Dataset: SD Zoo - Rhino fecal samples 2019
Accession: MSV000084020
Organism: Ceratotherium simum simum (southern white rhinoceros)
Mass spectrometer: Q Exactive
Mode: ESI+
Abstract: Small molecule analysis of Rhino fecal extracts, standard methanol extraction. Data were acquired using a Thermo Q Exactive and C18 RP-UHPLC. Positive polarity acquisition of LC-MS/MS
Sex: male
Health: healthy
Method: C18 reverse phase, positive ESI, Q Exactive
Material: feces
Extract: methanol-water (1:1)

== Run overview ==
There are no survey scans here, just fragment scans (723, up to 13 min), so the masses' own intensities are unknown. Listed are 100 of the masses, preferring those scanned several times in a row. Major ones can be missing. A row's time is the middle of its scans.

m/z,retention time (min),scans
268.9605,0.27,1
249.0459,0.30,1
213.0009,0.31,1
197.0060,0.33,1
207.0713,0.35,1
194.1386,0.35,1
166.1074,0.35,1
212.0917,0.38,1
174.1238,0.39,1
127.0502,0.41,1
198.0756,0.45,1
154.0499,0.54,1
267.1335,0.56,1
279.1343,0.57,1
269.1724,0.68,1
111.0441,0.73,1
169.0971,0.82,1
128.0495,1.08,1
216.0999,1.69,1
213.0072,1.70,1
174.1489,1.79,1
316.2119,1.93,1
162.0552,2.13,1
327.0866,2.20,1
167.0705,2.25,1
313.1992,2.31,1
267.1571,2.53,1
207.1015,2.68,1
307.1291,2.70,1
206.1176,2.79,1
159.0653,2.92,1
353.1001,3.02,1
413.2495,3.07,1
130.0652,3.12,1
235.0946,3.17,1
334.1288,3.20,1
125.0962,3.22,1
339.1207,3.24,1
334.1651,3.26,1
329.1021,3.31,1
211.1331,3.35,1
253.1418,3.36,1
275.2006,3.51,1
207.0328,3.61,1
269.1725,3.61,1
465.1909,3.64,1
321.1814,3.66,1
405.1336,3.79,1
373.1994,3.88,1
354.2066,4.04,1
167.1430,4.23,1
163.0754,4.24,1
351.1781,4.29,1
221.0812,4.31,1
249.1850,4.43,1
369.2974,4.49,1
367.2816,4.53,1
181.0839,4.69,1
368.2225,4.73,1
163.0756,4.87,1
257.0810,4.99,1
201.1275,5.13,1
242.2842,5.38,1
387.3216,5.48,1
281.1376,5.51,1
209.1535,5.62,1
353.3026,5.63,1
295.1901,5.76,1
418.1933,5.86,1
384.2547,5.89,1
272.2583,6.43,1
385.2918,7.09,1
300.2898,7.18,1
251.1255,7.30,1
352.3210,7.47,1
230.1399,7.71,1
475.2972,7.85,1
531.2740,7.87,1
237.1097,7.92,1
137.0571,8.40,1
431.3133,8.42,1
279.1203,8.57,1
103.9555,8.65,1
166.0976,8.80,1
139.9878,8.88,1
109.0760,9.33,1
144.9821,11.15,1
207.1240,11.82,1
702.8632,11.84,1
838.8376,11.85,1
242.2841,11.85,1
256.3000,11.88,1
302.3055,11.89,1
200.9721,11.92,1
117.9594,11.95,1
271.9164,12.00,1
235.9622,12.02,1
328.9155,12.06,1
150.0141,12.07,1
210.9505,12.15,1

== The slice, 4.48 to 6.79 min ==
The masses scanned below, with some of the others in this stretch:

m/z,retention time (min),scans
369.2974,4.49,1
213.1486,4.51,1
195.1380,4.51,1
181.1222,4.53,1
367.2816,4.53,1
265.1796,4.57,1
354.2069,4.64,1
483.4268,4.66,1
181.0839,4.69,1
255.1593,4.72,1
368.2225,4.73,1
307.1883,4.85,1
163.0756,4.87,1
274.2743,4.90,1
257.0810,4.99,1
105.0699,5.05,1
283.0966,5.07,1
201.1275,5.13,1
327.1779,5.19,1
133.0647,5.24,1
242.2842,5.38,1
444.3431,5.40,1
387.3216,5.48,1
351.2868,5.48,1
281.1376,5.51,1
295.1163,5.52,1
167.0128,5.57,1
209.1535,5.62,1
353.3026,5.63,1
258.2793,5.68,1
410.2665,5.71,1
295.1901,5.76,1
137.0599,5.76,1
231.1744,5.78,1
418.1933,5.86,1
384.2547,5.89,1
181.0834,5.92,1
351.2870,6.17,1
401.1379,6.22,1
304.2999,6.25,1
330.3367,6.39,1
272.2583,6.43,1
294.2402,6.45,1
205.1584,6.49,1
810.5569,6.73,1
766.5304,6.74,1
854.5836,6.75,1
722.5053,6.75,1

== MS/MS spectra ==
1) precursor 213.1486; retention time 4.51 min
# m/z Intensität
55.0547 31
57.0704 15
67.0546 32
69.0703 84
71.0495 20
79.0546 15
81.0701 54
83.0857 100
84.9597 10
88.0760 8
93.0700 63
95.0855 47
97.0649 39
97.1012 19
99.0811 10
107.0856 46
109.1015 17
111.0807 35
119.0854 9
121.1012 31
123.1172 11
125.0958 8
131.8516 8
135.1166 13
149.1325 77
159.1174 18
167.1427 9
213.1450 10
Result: Fragments: 149.1325 C11H17+, 83.0857 C6H11+, 69.0703 C5H9+. Dodecanedioic acid, C12H22O4, [M+H-H2O]+, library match (level 2). SMILES O=C(O)CCCCCCCCCCC(=O)O Chain, branch and double-bond positions are not determined.

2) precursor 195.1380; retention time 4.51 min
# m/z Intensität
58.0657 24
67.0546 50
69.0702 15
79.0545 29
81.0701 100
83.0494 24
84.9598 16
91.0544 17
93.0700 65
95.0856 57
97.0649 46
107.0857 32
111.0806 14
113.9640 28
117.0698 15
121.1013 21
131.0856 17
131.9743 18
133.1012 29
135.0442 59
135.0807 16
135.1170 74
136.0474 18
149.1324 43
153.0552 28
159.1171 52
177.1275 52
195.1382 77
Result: Assigned product ions: 135.1170 C10H15+, 93.0700 C7H9+, 81.0701 C6H9+. The ion is C12H19O2+.

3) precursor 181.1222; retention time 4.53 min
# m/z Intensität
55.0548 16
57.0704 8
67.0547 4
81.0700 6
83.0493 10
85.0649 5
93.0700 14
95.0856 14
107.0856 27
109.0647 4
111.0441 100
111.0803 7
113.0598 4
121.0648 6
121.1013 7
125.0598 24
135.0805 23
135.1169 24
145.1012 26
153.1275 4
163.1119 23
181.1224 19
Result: Fragments: 145.1012 C11H13+, 125.0598 C7H9O2+, 111.0441 C6H7O2+, 107.0856 C8H11+. Likely formula C11H16O2 ([M+H]+, ion C11H17O2+).

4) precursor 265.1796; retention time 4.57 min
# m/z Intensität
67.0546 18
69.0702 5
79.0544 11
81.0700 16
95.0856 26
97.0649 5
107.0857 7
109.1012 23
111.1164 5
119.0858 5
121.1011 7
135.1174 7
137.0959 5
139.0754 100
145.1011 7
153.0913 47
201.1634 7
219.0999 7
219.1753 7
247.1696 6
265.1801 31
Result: Peaks explained: 153.0913 C9H13O2+, 139.0754 C8H11O2+. The ion is C16H25O3+.

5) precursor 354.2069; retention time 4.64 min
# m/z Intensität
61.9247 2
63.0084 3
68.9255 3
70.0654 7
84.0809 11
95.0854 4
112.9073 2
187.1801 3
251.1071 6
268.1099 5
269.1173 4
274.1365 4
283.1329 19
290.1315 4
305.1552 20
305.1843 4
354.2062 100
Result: Fragments: 283.1329 C18H19O3+, 251.1071 C17H15O2+, 84.0809 C5H10N+, 70.0654 C4H8N+. The ion is C22H28NO3+.

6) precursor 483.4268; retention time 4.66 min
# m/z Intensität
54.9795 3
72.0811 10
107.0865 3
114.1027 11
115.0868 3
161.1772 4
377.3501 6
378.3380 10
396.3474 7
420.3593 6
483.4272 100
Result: Peaks explained: 420.3593 C25H46N3O2+, 396.3474 C24H46NO3+, 378.3380 C24H44NO2+, 161.1772 C7H21N4+, 114.1027 C5H12N3+, 72.0811 C4H10N+. Likely formula C27H54N4O3 ([M+H]+, ion C27H55N4O3+).
Ranked candidates for C27H54N4O3 [M+H]+: N=C(N)NCCCCNC(=O)CCCCCCCCCCCCCCCCCCCCC(=O)O (in silico) (0.13) | CN(C)C(=N)NCCCCNC(=O)CCCCCCCCCCCCCCCCCCC(=O)O (in silico) (0.08) | other (0.79)

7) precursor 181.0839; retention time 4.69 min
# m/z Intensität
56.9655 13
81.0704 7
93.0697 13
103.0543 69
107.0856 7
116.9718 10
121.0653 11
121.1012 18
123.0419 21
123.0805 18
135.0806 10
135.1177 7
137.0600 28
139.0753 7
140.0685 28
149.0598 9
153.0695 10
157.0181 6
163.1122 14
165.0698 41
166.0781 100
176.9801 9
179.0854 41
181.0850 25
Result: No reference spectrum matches. No formula scored well. Small ions: 137.0600 C8H9O2+, 93.0697 C7H9+, 81.0704 C6H9+.

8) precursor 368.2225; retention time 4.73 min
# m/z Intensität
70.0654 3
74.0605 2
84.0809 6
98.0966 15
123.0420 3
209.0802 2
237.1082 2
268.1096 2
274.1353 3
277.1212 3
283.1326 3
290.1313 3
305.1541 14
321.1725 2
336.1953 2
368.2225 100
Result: Fragment formulas: 305.1541 C21H21O2+, 98.0966 C6H12N+. Tentative composition C23H30NO3+.

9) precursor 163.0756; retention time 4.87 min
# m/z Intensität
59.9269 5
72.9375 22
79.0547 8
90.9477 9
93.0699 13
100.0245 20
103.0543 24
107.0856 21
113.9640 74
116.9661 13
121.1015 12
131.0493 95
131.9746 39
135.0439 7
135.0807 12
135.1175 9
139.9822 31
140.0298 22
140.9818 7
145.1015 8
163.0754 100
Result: The ion is C10H11O2+.

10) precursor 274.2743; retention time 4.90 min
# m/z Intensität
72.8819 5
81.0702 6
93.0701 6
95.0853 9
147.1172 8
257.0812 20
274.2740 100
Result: The ion is C16H36NO2+. This scan alone may not settle the call.

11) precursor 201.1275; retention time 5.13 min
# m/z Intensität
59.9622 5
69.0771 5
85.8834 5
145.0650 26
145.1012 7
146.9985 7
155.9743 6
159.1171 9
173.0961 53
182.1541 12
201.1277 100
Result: Fragments: 173.0961 C12H13O+, 159.1171 C12H15+, 145.0650 C10H9O+. Likely formula C14H16O ([M+H]+, ion C14H17O+).

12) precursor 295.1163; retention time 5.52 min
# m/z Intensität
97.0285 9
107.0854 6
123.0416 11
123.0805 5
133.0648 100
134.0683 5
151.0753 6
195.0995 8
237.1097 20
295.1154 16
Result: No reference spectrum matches. No formula scored well. Small ions: 107.0854 C8H11+, 97.0285 C5H5O2+.

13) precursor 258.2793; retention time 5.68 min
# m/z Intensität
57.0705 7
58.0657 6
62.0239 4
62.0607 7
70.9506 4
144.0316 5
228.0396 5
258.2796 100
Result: Peaks explained: 62.0607 C2H8NO+, 58.0657 C3H8N+, 57.0705 C4H9+. Tentative composition C16H36NO+.

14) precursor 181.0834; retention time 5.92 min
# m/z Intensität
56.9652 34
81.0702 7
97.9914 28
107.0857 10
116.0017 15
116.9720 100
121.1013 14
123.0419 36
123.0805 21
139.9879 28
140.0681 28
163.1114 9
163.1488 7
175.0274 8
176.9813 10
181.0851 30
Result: Tentative composition C8H14NaO3+. This spectrum alone may not be enough to confirm it. Some main peaks are unassigned, so the spectrum may be mixed.

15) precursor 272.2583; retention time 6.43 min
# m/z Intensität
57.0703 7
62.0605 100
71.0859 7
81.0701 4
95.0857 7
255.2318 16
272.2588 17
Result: Assigned product ions: 255.2318 C16H31O2+, 62.0605 C2H8NO+. Level 3: NAE 14:0 | C16H33NO2 | [M+H]+.

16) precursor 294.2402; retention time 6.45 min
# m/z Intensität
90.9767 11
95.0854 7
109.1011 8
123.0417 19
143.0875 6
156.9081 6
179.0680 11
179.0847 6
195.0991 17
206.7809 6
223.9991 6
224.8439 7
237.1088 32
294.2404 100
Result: Comes out with scan 15, and together they fit one molecule, C16H33NO2, as [M+H]+ there and [M+Na]+ here. So this ion is probably C16H33NNaO2+.

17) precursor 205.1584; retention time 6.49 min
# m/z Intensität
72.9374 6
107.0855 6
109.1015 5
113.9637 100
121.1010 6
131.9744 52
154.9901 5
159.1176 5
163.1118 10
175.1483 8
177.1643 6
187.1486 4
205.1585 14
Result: Assigned product ions: 177.1643 C13H21+, 175.1483 C13H19+, 163.1118 C11H15O+, 107.0855 C8H11+. The ion is C14H21O+. Some main peaks are unassigned, so the spectrum may be mixed.

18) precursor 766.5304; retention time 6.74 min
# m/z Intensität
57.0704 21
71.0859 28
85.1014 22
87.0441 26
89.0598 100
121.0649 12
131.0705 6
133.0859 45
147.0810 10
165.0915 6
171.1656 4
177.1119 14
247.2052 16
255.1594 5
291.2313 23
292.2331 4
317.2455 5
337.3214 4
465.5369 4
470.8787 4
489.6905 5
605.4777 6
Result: Peaks explained: 133.0859 C6H13O3+, 89.0598 C4H9O2+, 87.0441 C4H7O2+, 71.0859 C5H11+. Tentatively CCCCCCCCCc1ccc(OCCOCCOCCOCCOCCOCCOCCOCCOCCOCCOCCOCCO)cc1 or a related isomer (C39H72O13, [M+NH4]+).
Ranked candidates for C39H72O13 [M+NH4]+: CCCCCCCCCc1ccc(OCCOCCOCCOCCOCCOCCOCCOCCOCCOCCOCCOCCO)cc1 (0.34) | CCCCCCC(C)(C)c1ccc(OCCOCCOCCOCCOCCOCCOCCOCCOCCOCCOCCOCCO)cc1 (0.10) | CCC(C)CCC(CC)c1ccc(OCCOCCOCCOCCOCCOCCOCCOCCOCCOCCOCCOCCO)cc1 (0.06) | CCCCC(CCCC)c1ccc(OCCOCCOCCOCCOCCOCCOCCOCCOCCOCCOCCOCCO)cc1 (0.03) | other (0.47)

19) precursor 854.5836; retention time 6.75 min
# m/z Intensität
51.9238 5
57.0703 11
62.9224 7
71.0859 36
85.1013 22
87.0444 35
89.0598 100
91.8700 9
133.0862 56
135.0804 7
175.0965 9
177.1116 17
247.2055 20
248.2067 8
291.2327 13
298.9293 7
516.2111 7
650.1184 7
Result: Fragment formulas: 133.0862 C6H13O3+, 89.0598 C4H9O2+, 71.0859 C5H11+. Tentatively CCCCCCCCCc1ccc(OCCOCCOCCOCCOCCOCCOCCOCCOCCOCCOCCOCCOCCOCCO)cc1 or a related isomer (C43H80O15, [M+NH4]+).
Ranked candidates for C43H80O15 [M+NH4]+: CCCCCCCCCc1ccc(OCCOCCOCCOCCOCCOCCOCCOCCOCCOCCOCCOCCOCCOCCO)cc1 (0.33) | CCC(C)CCC(CC)c1ccc(OCCOCCOCCOCCOCCOCCOCCOCCOCCOCCOCCOCCOCCOCCO)cc1 (0.06) | CCCCCCC(C)(C)c1ccc(OCCOCCOCCOCCOCCOCCOCCOCCOCCOCCOCCOCCOCCOCCO)cc1 (0.04) | other (0.57)

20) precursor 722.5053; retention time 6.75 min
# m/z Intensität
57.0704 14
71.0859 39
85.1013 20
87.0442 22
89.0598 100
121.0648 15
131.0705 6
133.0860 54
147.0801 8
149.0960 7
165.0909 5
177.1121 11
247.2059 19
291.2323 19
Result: Fragments: 291.2323 C19H31O2+, 133.0860 C6H13O3+, 89.0598 C4H9O2+, 87.0442 C4H7O2+, 85.1013 C6H13+, 71.0859 C5H11+. Tentatively CCCCCCCCCc1ccc(OCCOCCOCCOCCOCCOCCOCCOCCOCCOCCOCCO)cc1 or a related isomer (C37H68O12, [M+NH4]+).
Ranked candidates for C37H68O12 [M+NH4]+: CCCCCCCCCc1ccc(OCCOCCOCCOCCOCCOCCOCCOCCOCCOCCOCCO)cc1 (0.37) | CCCCCCC(C)(C)c1ccc(OCCOCCOCCOCCOCCOCCOCCOCCOCCOCCOCCO)cc1 (0.11) | CCC(C)CCC(CC)c1ccc(OCCOCCOCCOCCOCCOCCOCCOCCOCCOCCOCCO)cc1 (0.06) | other (0.46)

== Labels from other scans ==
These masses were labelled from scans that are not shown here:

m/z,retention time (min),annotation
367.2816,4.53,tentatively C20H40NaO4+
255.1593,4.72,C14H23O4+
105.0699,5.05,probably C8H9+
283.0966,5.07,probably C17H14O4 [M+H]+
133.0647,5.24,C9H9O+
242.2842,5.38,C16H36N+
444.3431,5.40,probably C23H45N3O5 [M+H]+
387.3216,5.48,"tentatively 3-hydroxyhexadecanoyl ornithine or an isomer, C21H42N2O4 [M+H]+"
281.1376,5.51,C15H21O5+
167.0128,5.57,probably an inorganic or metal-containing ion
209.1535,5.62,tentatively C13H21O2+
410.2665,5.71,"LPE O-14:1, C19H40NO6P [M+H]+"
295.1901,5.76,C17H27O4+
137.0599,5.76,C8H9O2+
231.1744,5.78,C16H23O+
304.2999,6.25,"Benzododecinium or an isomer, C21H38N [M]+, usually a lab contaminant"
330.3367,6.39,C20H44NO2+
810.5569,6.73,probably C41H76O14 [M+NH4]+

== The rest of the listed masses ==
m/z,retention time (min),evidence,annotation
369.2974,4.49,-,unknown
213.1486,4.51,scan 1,"putatively Dodecanedioic acid or an isomer, C12H22O4 [M+H-H2O]+"
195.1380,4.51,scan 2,C12H19O2+
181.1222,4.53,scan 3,probably C11H16O2 [M+H]+
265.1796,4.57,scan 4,C16H25O3+
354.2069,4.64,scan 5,C22H28NO3+
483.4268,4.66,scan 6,probably C27H54N4O3 [M+H]+
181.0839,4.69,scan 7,unknown
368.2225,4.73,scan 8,tentatively C23H30NO3+
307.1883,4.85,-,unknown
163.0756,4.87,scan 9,probably C10H11O2+
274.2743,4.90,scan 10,probably C16H36NO2+
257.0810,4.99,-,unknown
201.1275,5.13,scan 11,probably C14H16O [M+H]+
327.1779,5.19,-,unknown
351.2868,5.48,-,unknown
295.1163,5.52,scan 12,unknown
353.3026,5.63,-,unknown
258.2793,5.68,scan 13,tentatively C16H36NO+
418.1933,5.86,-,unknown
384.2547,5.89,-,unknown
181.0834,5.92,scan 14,tentatively C8H14NaO3+ (the spectrum may be mixed)
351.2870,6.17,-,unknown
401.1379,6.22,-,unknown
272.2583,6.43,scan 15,"NAE 14:0, C16H33NO2 [M+H]+"
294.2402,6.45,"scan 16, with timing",probably [M+Na]+ of the molecule that gives 272.2583 (NAE 14:0)
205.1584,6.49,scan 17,probably C14H21O+ (the spectrum may be mixed)
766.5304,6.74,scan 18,"tentatively CCCCCCCCCc1ccc(OCCOCCOCCOCCOCCOCCOCCOCCOCCOCCOCCOCCO)cc1 or an isomer, C39H72O13 [M+NH4]+, usually a lab contaminant"
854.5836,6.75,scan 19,"tentatively CCCCCCCCCc1ccc(OCCOCCOCCOCCOCCOCCOCCOCCOCCOCCOCCOCCOCCOCCO)cc1 or an isomer, C43H80O15 [M+NH4]+, usually a lab contaminant"
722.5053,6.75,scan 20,"tentatively CCCCCCCCCc1ccc(OCCOCCOCCOCCOCCOCCOCCOCCOCCOCCOCCO)cc1 or an isomer, C37H68O12 [M+NH4]+, usually a lab contaminant"

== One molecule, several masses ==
- At 6.43 min, 2 masses probably come from one molecule, NAE 14:0 (C16H33NO2): 272.2583 [M+H]+ and 294.2402 [M+Na]+.